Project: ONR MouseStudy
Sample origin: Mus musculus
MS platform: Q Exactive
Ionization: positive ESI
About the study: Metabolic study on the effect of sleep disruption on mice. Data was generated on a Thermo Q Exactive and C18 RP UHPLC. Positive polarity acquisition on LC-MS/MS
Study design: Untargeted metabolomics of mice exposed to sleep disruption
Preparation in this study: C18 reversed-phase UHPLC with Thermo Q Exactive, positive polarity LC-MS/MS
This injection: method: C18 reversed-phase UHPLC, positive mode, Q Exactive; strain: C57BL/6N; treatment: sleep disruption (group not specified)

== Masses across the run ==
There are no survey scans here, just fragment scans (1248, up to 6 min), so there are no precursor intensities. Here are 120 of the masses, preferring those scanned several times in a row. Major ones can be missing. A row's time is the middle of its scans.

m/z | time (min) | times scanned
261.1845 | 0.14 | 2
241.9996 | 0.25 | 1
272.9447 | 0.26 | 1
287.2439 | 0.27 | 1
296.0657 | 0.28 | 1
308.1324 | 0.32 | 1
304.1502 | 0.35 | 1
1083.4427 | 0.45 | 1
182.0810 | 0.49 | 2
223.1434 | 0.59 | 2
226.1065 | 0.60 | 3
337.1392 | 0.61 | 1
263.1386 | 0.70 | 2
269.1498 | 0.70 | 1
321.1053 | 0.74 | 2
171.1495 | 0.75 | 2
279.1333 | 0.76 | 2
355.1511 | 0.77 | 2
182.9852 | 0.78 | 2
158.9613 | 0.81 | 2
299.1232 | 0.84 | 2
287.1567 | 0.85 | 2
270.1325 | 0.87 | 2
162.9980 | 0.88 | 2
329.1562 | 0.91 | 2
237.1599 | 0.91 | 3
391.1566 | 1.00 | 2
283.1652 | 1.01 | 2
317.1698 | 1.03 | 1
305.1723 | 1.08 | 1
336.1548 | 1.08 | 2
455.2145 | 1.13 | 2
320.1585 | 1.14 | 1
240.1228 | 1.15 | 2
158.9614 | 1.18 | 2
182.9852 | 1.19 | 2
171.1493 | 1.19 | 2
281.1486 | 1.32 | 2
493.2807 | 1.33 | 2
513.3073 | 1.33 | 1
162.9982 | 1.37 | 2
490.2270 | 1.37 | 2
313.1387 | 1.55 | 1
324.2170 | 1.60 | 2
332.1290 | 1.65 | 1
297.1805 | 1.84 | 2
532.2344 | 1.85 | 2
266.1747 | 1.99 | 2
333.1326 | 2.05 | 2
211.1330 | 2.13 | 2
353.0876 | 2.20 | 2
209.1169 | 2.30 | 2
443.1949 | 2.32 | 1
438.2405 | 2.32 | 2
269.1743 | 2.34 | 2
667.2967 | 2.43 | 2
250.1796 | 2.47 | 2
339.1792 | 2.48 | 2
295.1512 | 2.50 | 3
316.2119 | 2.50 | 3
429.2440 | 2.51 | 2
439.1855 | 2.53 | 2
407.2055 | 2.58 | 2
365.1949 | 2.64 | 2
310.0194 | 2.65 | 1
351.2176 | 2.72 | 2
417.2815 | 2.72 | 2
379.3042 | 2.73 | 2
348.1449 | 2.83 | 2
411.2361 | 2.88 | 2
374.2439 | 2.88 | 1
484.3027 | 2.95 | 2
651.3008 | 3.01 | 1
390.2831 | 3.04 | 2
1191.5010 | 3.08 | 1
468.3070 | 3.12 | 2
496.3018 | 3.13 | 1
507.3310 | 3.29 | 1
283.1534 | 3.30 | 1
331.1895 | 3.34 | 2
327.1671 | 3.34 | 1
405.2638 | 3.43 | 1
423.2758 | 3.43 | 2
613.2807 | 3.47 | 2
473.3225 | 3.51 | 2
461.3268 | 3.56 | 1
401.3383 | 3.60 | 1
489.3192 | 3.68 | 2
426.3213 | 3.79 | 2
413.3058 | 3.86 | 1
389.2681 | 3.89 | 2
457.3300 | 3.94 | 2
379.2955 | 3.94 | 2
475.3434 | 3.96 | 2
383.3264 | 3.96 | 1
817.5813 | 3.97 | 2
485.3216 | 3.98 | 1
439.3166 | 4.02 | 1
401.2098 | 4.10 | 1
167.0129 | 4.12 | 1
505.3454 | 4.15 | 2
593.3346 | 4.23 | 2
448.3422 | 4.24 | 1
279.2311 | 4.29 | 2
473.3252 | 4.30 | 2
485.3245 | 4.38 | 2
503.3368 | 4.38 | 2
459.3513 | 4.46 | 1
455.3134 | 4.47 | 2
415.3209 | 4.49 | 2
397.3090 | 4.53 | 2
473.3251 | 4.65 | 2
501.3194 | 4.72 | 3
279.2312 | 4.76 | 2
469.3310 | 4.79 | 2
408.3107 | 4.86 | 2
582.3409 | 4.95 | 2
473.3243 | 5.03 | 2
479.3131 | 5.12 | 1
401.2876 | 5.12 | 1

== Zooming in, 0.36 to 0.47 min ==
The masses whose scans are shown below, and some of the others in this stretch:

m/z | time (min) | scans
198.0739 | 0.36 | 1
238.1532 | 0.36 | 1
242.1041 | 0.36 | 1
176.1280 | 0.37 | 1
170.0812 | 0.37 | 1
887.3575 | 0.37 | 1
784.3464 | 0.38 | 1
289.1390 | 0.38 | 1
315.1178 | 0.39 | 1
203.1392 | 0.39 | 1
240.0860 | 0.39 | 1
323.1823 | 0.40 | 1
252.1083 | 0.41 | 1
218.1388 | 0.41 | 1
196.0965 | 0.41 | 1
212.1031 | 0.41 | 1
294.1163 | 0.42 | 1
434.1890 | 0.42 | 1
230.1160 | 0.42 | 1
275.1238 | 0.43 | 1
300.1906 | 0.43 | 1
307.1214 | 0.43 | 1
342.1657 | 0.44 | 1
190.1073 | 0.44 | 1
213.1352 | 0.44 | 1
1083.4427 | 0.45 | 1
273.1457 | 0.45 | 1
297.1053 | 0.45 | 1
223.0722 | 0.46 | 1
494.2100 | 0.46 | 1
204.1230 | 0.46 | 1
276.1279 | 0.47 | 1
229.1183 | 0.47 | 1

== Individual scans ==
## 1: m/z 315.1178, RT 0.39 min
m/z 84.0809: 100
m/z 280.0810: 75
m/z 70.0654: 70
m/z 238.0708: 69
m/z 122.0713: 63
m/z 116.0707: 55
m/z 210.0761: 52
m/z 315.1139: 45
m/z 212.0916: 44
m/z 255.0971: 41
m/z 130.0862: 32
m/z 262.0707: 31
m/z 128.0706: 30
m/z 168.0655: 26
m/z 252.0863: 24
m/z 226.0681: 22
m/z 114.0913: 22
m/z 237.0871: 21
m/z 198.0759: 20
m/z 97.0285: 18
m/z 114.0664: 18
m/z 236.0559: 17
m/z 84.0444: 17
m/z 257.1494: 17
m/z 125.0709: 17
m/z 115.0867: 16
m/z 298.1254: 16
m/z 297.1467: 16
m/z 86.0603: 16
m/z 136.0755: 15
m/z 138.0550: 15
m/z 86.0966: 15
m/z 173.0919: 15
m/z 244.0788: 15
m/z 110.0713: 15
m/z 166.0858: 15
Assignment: Neutral losses: H2O + NH3 to 280.0810, C2H4O2 to 255.0971. Ranked ion formulas (unconfirmed): C13H19N2O7+, score 0.70. Top candidate: [M+H]+ of C13H18N2O7. Assuming C13H19N2O7+: assigned product ions: 280.0810 C13H14NO6+, 262.0707 C13H12NO5+, 255.0971 C11H15N2O5+, 252.0863 C12H14NO5+, 238.0708 C11H12NO5+, 237.0871 C11H13N2O4+, 236.0559 C11H10NO5+, 212.0916 C10H14NO4+, 210.0761 C10H12NO4+, 198.0759 C9H12NO4+, 173.0919 C7H13N2O3+, 168.0655 C8H10NO3+, 166.0858 C9H12NO2+, 138.0550 C7H8NO2+, 136.0755 C8H10NO+, 130.0862 C6H12NO2+, 128.0706 C6H10NO2+, 125.0709 C6H9N2O+, 116.0707 C5H10NO2+, 115.0867 C5H11N2O+, 114.0913 C6H12NO+, 97.0285 C5H5O2+, 86.0966 C5H12N+, 86.0603 C4H8NO+, 84.0809 C5H10N+, 84.0444 C4H6NO+, 70.0654 C4H8N+.

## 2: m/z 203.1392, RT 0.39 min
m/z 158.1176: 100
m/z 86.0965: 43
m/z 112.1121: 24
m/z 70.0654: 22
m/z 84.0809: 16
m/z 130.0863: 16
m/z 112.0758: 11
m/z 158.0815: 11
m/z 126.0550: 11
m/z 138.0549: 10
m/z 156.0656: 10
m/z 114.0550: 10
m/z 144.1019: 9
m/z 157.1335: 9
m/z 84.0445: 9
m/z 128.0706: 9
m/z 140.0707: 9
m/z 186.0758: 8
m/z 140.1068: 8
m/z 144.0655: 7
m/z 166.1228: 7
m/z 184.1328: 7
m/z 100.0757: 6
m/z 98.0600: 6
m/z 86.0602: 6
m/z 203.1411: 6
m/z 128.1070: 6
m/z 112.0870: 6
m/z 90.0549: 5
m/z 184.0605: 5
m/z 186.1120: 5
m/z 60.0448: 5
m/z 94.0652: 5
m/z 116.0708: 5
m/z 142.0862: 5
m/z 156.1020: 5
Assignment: Likely formula C9H18N2O3 ([M+H]+, ion C9H19N2O3+). (p = 0.91).
Annotated peaks:
  m/z 203.1411 C9H19N2O3+ (precursor)
  m/z 186.1120 C9H16NO3+ loss of NH3
  m/z 158.1176 C8H16NO2+ loss of CH3NO
  m/z 158.0815 C7H12NO3+ loss of C2H7N
  m/z 157.1335 C8H17N2O+ loss of CH2O2
  m/z 156.1020 C8H14NO2+ loss of CH5NO
  m/z 144.1019 C7H14NO2+ loss of C2H5NO
  m/z 144.0655 C6H10NO3+ loss of C3H9N
  m/z 142.0862 C7H12NO2+ loss of C2H7NO
  m/z 140.1068 C8H14NO+ loss of CH5NO2
  m/z 140.0707 C7H10NO2+
  m/z 130.0863 C6H12NO2+ loss of C3H7NO
  m/z 128.1070 C7H14NO+ loss of C2H5NO2
  m/z 128.0706 C6H10NO2+ loss of C3H9NO
  m/z 126.0550 C6H8NO2+
  m/z 116.0708 C5H10NO2+ loss of C4H9NO
  m/z 114.0550 C5H8NO2+ loss of C4H11NO
  m/z 112.1121 C7H14N+ loss of C2H5NO3
  m/z 112.0758 C6H10NO+ loss of C3H9NO2
  m/z 100.0757 C5H10NO+ loss of C4H9NO2
  m/z 98.0600 C5H8NO+ loss of C4H11NO2
  m/z 94.0652 C6H8N+
  m/z 90.0549 C3H8NO2+ loss of C6H11NO
  m/z 86.0965 C5H12N+ loss of C4H7NO3
  m/z 86.0602 C4H8NO+ loss of C5H11NO2
  m/z 84.0809 C5H10N+ loss of C4H9NO3
  m/z 84.0445 C4H6NO+ loss of C5H13NO2
  m/z 70.0654 C4H8N+ loss of C5H11NO3
  m/z 60.0448 C2H6NO+ loss of C7H13NO2

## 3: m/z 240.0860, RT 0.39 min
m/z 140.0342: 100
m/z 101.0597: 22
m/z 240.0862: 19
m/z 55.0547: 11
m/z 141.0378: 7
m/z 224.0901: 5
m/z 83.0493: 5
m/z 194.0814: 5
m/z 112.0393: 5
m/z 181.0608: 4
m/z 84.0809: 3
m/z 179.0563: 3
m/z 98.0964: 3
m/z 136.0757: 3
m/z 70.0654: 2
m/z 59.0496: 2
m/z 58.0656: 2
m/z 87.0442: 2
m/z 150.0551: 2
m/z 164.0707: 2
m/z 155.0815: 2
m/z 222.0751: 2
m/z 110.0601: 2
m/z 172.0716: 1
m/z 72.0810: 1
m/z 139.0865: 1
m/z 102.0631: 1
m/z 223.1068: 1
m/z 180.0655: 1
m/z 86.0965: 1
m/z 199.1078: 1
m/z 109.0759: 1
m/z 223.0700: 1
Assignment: Ion formula C11H14NO5+; adduct and structure open. (p = 1.00). Likely class: Pyridines and derivatives.
Annotated peaks:
  m/z 240.0862 C11H14NO5+ (precursor)
  m/z 194.0814 C10H12NO3+ loss of CH2O2
  m/z 140.0342 C6H6NO3+ loss of C5H8O2
  m/z 112.0393 C5H6NO2+ loss of C6H8O3
  m/z 101.0597 C5H9O2+ loss of C6H5NO3
  m/z 83.0493 C5H7O+ loss of C6H7NO4
  m/z 55.0547 C4H7+ loss of C7H7NO5

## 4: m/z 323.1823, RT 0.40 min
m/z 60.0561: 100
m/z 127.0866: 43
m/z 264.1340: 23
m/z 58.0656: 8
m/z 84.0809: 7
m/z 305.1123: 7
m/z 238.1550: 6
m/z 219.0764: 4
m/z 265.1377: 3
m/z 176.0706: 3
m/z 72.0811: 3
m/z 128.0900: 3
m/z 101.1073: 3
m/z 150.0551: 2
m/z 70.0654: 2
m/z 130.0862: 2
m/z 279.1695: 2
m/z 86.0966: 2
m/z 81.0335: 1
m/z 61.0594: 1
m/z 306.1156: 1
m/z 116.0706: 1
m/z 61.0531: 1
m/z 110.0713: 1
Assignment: Tentative composition C14H23N6O3+. (p = 0.58).
Annotated peaks:
  m/z 264.1340 C13H18N3O3+ loss of CH5N3
  m/z 238.1550 C12H20N3O2+ loss of C2H3N3O
  m/z 219.0764 C11H11N2O3+ loss of C3H12N4
  m/z 127.0866 C6H11N2O+ loss of C8H12N4O2
  m/z 84.0809 C5H10N+
  m/z 58.0656 C3H8N+

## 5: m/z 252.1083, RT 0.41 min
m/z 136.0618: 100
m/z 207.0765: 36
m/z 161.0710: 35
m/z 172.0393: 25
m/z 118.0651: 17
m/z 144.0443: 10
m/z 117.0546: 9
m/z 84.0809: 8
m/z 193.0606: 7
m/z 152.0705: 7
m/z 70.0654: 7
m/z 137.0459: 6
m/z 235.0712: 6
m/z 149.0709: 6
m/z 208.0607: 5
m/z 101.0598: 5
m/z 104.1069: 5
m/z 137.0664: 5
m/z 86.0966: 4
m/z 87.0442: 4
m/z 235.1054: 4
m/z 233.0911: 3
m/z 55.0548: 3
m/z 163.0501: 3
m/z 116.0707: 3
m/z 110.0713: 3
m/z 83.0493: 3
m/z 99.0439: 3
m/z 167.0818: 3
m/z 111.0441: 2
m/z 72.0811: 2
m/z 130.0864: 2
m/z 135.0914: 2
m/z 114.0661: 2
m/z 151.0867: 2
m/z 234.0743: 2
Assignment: Tentatively Deoxyadenosine, Nc1ncnc2c1ncn2C1CC(O)C(CO)O1 or a related isomer (C10H13N5O3, [M+H]+). (p = 0.52).
Annotated peaks:
  m/z 193.0606 C9H9N2O3+ loss of CH5N3
  m/z 161.0710 C9H9N2O+ loss of CH5N3O2
  m/z 152.0705 C8H10NO2+ loss of C2H4N4O
  m/z 149.0709 C8H9N2O+ loss of C2H5N3O2
  m/z 137.0459 C5H5N4O+ loss of C5H9NO2
  m/z 136.0618 C5H6N5+ loss of C5H8O3
  m/z 118.0651 C8H8N+ loss of C2H6N4O3
  m/z 117.0546 C5H9O3+ loss of C5H5N5
  m/z 101.0598 C5H9O2+ loss of C5H5N5O
  m/z 87.0442 C4H7O2+ loss of C6H7N5O
  m/z 84.0809 C5H10N+ loss of C5H4N4O3
  m/z 70.0654 C4H8N+ loss of C6H6N4O3

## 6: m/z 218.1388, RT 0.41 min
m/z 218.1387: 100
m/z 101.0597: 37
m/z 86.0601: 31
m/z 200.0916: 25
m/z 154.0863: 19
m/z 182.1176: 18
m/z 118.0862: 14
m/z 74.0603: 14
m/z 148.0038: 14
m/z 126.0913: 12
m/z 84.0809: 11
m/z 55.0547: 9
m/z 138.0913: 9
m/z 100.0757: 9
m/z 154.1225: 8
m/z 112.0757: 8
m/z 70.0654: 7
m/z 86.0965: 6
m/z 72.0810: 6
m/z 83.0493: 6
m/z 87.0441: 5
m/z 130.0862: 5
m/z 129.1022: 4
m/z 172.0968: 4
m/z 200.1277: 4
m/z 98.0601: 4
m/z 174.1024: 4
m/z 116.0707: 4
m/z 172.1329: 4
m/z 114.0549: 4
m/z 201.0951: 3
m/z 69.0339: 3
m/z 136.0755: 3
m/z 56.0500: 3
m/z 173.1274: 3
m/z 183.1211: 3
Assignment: Ion formula C10H20NO4+; adduct and structure open. (p = 1.00).
Annotated peaks:
  m/z 218.1387 C10H20NO4+ (precursor)
  m/z 200.1277 C10H18NO3+ loss of H2O
  m/z 182.1176 C10H16NO2+ loss of 2 H2O
  m/z 172.1329 C9H18NO2+ loss of CH2O2
  m/z 172.0968 C8H14NO3+ loss of C2H6O
  m/z 154.1225 C9H16NO+ loss of CH2O2 + H2O
  m/z 154.0863 C8H12NO2+
  m/z 138.0913 C8H12NO+
  m/z 136.0755 C8H10NO+
  m/z 130.0862 C6H12NO2+ loss of C4H8O2
  m/z 126.0913 C7H12NO+ loss of C3H8O3
  m/z 118.0862 C5H12NO2+ loss of C5H8O2
  m/z 116.0707 C5H10NO2+ loss of C5H10O2
  m/z 114.0549 C5H8NO2+ loss of C5H12O2
  m/z 112.0757 C6H10NO+ loss of C4H10O3
  m/z 101.0597 C5H9O2+ loss of C5H11NO2
  m/z 100.0757 C5H10NO+ loss of C5H10O3
  m/z 98.0601 C5H8NO+ loss of C5H12O3
  m/z 87.0441 C4H7O2+ loss of C6H13NO2
  m/z 86.0965 C5H12N+ loss of C5H8O4
  m/z 86.0601 C4H8NO+ loss of C6H12O3
  m/z 84.0809 C5H10N+ loss of C5H10O4
  m/z 83.0493 C5H7O+ loss of C5H13NO3
  m/z 74.0603 C3H8NO+ loss of C7H12O3
  m/z 72.0810 C4H10N+ loss of C6H10O4
  m/z 70.0654 C4H8N+ loss of C6H12O4
  m/z 69.0339 C4H5O+ loss of C6H15NO3
  m/z 56.0500 C3H6N+ loss of C7H14O4
  m/z 55.0547 C4H7+ loss of C6H13NO4

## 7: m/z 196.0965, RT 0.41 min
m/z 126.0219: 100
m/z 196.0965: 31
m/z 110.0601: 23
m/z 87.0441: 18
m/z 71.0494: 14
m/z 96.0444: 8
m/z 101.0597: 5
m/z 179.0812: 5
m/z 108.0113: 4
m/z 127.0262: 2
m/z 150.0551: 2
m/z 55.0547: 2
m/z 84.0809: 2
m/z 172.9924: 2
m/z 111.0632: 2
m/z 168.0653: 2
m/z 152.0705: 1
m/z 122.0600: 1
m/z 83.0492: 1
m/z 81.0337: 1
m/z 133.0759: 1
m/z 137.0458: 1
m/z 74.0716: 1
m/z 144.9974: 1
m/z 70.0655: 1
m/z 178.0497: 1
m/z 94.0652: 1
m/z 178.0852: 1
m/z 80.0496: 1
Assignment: Likely formula C10H13NO3 ([M+H]+, ion C10H14NO3+). Some main peaks are unassigned, so the spectrum may be mixed.

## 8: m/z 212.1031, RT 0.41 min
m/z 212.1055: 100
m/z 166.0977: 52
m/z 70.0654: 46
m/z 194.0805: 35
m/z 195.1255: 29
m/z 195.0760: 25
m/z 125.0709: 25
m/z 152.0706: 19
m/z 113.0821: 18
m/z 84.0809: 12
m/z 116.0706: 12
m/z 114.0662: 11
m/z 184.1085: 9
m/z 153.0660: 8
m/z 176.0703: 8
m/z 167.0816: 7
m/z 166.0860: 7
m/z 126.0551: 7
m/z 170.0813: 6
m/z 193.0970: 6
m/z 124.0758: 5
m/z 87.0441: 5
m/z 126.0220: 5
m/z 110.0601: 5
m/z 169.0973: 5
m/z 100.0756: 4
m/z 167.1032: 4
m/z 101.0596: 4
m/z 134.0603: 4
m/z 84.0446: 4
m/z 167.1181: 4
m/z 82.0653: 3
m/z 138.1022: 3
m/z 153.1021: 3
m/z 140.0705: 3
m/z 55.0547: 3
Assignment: Neutral losses: NH3 to 195.0760, CO to 184.1085, CH3NO to 167.0816, CH2O2 to 166.0977. Fragments with one fitting formula: 116.0706 C5H10NO2+, 87.0441 C4H7O2+, 84.0809 C5H10N+, 84.0446 C4H6NO+, 82.0653 C5H8N+, 70.0654 C4H8N+, 55.0547 C4H7+. Often a marker: 84.0809 (lysine or pipecolate immonium), 70.0654 (proline immonium); isomers are possible.

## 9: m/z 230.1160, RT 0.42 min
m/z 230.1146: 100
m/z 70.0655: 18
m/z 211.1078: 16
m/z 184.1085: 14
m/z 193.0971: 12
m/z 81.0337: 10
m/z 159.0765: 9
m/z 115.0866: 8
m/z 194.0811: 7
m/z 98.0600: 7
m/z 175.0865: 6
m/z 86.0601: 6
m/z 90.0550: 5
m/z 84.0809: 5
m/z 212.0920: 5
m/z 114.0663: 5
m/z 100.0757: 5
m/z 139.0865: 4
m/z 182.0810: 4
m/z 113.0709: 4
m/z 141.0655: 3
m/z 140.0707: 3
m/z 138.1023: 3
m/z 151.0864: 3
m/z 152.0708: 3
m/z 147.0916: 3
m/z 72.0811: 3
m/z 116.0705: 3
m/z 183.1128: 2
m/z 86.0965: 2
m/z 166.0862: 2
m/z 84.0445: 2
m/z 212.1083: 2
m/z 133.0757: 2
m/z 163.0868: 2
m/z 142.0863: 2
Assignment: Fragments with one fitting formula: 116.0705 C5H10NO2+, 90.0550 C3H8NO2+, 86.0965 C5H12N+, 86.0601 C4H8NO+, 84.0809 C5H10N+, 84.0445 C4H6NO+, 72.0811 C4H10N+, 70.0655 C4H8N+. Often a marker: 84.0809 (lysine or pipecolate immonium), 70.0655 (proline immonium); isomers are possible.

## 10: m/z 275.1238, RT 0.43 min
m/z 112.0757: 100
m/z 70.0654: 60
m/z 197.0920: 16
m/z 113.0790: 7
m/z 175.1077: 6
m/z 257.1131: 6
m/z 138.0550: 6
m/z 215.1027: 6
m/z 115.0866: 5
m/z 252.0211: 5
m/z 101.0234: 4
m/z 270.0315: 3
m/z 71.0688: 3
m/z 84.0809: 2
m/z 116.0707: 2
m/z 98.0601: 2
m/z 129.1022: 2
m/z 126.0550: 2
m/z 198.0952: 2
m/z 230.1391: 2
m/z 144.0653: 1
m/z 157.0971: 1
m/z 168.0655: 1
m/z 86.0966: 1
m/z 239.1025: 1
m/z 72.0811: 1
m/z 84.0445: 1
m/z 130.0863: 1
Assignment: Level 3: related to the [M+H]+ ion of 2,5-Bis(acetylamino)pentanoic acid, CC(=O)NCCCC(NC(C)=O)C(=O)O, with +C2H2O2 (+58.0055 Da). (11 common, 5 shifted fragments) Formula C11H18N2O6, [M+H]+. The scaffold is a hypothesis.
Annotated peaks:
  m/z 257.1131 C11H17N2O5+ loss of H2O
  m/z 215.1027 C9H15N2O4+ loss of C2H4O2
  m/z 197.0920 C9H13N2O3+ loss of C2H6O3
  m/z 175.1077 C7H15N2O3+ loss of C4H4O3
  m/z 157.0971 C7H13N2O2+ loss of C4H6O4
  m/z 144.0653 C6H10NO3+ loss of C5H9NO3
  m/z 130.0863 C6H12NO2+ loss of C5H7NO4
  m/z 129.1022 C6H13N2O+ loss of C5H6O5
  m/z 116.0707 C5H10NO2+ loss of C6H9NO4
  m/z 115.0866 C5H11N2O+ loss of C6H8O5
  m/z 112.0757 C6H10NO+ loss of C5H9NO5
  m/z 98.0601 C5H8NO+ loss of C6H11NO5
  m/z 86.0966 C5H12N+ loss of C6H7NO6
  m/z 72.0811 C4H10N+
  m/z 70.0654 C4H8N+

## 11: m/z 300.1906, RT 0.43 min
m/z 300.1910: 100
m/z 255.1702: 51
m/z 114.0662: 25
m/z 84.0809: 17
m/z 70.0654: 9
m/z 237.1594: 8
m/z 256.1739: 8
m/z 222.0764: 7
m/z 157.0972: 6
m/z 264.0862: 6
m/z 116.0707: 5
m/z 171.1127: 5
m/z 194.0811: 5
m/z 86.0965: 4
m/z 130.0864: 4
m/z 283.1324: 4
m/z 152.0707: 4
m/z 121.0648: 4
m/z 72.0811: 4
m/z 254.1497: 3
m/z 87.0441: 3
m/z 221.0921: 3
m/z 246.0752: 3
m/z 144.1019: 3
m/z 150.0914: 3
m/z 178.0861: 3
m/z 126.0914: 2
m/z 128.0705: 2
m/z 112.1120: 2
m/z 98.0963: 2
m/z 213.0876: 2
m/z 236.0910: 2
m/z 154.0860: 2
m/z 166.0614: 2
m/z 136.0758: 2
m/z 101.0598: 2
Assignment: Tentative composition C14H26N3O4+. A better scan would help confirm this. (p = 0.57).
Annotated peaks:
  m/z 300.1910 C14H26N3O4+ (precursor)
  m/z 255.1702 C13H23N2O3+ loss of CH3NO
  m/z 254.1497 C12H20N3O3+ loss of C2H6O
  m/z 237.1594 C13H21N2O2+ loss of CH5NO2
  m/z 213.0876 C9H13N2O4+ loss of C5H13N
  m/z 171.1127 C8H15N2O2+ loss of C6H11NO2
  m/z 157.0972 C7H13N2O2+ loss of C7H13NO2
  m/z 154.0860 C8H12NO2+ loss of C6H14N2O2
  m/z 152.0707 C8H10NO2+ loss of C6H16N2O2
  m/z 150.0914 C9H12NO+ loss of C5H14N2O3
  m/z 144.1019 C7H14NO2+ loss of C7H12N2O2
  m/z 130.0864 C6H12NO2+ loss of C8H14N2O2
  m/z 128.0705 C6H10NO2+ loss of C8H16N2O2
  m/z 126.0914 C7H12NO+ loss of C7H14N2O3
  m/z 121.0648 C8H9O+ loss of C6H17N3O3
  m/z 114.0662 C4H8N3O+ loss of C10H18O3
  m/z 112.1120 C7H14N+ loss of C7H12N2O4
  m/z 98.0963 C6H12N+
  m/z 87.0441 C4H7O2+
  m/z 86.0965 C5H12N+
  m/z 84.0809 C5H10N+
  m/z 72.0811 C4H10N+
  m/z 70.0654 C4H8N+

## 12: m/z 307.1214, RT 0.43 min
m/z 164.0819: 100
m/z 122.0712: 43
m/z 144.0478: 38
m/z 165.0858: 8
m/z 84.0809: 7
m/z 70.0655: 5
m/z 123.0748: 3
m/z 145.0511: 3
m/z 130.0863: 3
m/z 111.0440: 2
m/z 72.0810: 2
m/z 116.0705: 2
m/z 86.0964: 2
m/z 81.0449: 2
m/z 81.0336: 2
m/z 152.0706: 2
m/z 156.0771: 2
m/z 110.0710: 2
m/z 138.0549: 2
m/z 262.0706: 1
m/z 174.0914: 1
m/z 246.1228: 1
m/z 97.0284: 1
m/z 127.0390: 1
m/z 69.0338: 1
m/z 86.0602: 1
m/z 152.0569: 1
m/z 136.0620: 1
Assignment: Likely formula C14H19N4O2S ([M]+, ion C14H19N4O2S+). (p = 0.96). Likely class: Diazines.
Chance of each structure for C14H19N4O2S [M]+:
  CC(=O)Nc1nc(C)ncc1C[n+]1csc(CCO)c1C (in silico) (0.20)
  CC(=O)OCCc1sc[n+](Cc2cnc(C)nc2N)c1C (0.09)
  CC(=O)Nc1ccc(C[n+]2csc(CCO)c2C)c(N)n1 (0.03)
  none of these (0.68)
Annotated peaks:
  m/z 164.0819 C8H10N3O+ loss of C6H9NOS
  m/z 144.0478 C6H10NOS+ loss of C8H9N3O
  m/z 122.0712 C6H8N3+ loss of C8H11NO2S
  m/z 84.0809 C5H10N+
  m/z 70.0655 C4H8N+

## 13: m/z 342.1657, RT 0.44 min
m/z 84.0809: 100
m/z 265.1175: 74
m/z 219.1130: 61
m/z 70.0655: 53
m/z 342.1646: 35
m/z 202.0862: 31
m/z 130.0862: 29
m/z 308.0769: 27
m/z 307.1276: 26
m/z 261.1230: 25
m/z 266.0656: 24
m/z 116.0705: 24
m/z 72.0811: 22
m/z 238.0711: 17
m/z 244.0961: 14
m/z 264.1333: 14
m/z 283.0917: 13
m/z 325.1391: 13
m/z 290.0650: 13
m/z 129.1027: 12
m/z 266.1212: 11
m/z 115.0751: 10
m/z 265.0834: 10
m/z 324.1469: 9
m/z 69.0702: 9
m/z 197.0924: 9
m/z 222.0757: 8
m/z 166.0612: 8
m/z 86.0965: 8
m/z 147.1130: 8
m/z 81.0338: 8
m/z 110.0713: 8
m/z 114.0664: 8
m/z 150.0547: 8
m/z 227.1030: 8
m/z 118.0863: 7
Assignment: Likely metal adduct ion. (p = 0.58)

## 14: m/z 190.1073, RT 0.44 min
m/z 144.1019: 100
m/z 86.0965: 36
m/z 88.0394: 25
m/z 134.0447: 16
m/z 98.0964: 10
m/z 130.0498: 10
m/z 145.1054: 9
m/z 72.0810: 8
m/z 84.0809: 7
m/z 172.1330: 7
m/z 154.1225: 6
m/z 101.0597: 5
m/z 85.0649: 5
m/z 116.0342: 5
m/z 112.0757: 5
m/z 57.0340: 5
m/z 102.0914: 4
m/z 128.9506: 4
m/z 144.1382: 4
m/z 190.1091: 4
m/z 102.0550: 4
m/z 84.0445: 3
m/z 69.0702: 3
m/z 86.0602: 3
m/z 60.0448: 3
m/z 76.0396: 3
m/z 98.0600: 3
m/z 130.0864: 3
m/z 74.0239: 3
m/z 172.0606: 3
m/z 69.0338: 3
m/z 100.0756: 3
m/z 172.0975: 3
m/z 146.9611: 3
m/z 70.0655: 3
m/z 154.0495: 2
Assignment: Ion formula C8H16NO4+; adduct and structure open. (p = 1.00). Likely class: Carboxylic acids and derivatives.
Annotated peaks:
  m/z 190.1091 C8H16NO4+ (precursor)
  m/z 144.1019 C7H14NO2+ loss of CH2O2
  m/z 134.0447 C4H8NO4+ loss of C4H8
  m/z 130.0498 C5H8NO3+ loss of C3H8O
  m/z 116.0342 C4H6NO3+ loss of C4H10O
  m/z 112.0757 C6H10NO+ loss of C2H6O3
  m/z 102.0914 C5H12NO+ loss of C3H4O3
  m/z 101.0597 C5H9O2+ loss of C3H7NO2
  m/z 98.0964 C6H12N+ loss of C2H4O4
  m/z 88.0394 C3H6NO2+ loss of C5H10O2
  m/z 86.0965 C5H12N+ loss of C3H4O4
  m/z 85.0649 C5H9O+ loss of C3H7NO3
  m/z 84.0809 C5H10N+ loss of C3H6O4
  m/z 72.0810 C4H10N+ loss of C4H6O4
  m/z 57.0340 C3H5O+ loss of C5H11NO3

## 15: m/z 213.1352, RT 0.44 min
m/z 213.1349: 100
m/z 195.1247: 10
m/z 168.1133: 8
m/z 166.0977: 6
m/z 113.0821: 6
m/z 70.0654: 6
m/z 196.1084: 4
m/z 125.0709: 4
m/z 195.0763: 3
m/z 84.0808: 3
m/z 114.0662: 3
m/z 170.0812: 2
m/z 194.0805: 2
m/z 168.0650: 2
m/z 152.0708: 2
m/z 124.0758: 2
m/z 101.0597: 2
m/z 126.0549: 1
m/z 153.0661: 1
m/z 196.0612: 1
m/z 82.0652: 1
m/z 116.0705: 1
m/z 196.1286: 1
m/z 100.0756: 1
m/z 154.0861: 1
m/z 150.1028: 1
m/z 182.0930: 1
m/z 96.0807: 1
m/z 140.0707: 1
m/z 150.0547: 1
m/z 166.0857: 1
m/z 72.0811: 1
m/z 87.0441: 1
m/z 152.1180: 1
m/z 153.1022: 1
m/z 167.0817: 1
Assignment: Tentative composition C9H17N4O2+. (p = 0.85).
Annotated peaks:
  m/z 213.1349 C9H17N4O2+ (precursor)
  m/z 196.1084 C9H14N3O2+ loss of NH3
  m/z 195.1247 C9H15N4O+ loss of H2O
  m/z 182.0930 C8H12N3O2+ loss of CH5N
  m/z 168.1133 C8H14N3O+ loss of CH3NO
  m/z 167.0817 C8H11N2O2+ loss of CH6N2
  m/z 166.0977 C8H12N3O+ loss of CH5NO
  m/z 154.0861 C8H12NO2+ loss of CH5N3
  m/z 153.1022 C8H13N2O+ loss of CH4N2O
  m/z 153.0661 C7H9N2O2+ loss of C2H8N2
  m/z 152.1180 C8H14N3+ loss of CH3NO2
  m/z 152.0708 C8H10NO2+ loss of CH7N3
  m/z 150.1028 C8H12N3+ loss of CH5NO2
  m/z 140.0707 C7H10NO2+ loss of C2H7N3
  m/z 126.0549 C6H8NO2+ loss of C3H9N3
  m/z 125.0709 C6H9N2O+ loss of C3H8N2O
  m/z 124.0758 C7H10NO+ loss of C2H7N3O
  m/z 116.0705 C5H10NO2+ loss of C4H7N3
  m/z 114.0662 C4H8N3O+ loss of C5H9NO
  m/z 113.0821 C4H9N4+ loss of C5H8O2
  m/z 101.0597 C5H9O2+ loss of C4H8N4
  m/z 100.0756 C5H10NO+ loss of C4H7N3O
  m/z 96.0807 C6H10N+ loss of C3H7N3O2
  m/z 87.0441 C4H7O2+ loss of C5H10N4
  m/z 84.0808 C5H10N+ loss of C4H7N3O2
  m/z 82.0652 C5H8N+ loss of C4H9N3O2
  m/z 72.0811 C4H10N+ loss of C5H7N3O2
  m/z 70.0654 C4H8N+ loss of C5H9N3O2

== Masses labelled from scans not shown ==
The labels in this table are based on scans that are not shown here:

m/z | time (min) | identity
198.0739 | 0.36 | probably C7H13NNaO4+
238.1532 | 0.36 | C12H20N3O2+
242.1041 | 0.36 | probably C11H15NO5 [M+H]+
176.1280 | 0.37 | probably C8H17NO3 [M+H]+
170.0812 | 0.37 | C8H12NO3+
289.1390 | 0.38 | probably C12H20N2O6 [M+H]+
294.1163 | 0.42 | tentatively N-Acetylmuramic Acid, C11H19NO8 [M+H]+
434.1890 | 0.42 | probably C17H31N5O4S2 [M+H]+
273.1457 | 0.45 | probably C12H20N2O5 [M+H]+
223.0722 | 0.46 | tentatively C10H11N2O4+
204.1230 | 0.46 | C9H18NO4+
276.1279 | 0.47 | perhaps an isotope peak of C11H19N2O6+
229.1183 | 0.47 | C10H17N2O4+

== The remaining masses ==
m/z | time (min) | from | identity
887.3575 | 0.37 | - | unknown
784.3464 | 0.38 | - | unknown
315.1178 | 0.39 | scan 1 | unknown
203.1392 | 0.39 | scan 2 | probably C9H18N2O3 [M+H]+
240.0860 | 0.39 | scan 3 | C11H14NO5+
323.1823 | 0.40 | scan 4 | tentatively C14H23N6O3+
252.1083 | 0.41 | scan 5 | tentatively Deoxyadenosine or an isomer, C10H13N5O3 [M+H]+
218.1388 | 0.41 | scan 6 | C10H20NO4+
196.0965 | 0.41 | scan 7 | probably C10H13NO3 [M+H]+ (the spectrum may be mixed)
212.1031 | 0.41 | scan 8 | unknown
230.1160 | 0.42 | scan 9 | unknown
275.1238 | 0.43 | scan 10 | probably C11H18N2O6 [M+H]+
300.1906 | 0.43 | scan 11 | tentatively C14H26N3O4+
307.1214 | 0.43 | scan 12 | probably C14H19N4O2S [M]+
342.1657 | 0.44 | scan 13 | probably a metal adduct ion
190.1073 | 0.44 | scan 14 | C8H16NO4+
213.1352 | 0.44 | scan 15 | tentatively C9H17N4O2+
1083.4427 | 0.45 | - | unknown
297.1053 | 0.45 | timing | probably [M+Na]+ of the molecule that gives 275.1238 (C11H18N2O6)
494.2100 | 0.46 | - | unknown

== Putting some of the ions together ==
- At 0.43 min, 2 masses probably come from one molecule, C11H18N2O6: 275.1238 [M+H]+ and 297.1053 [M+Na]+.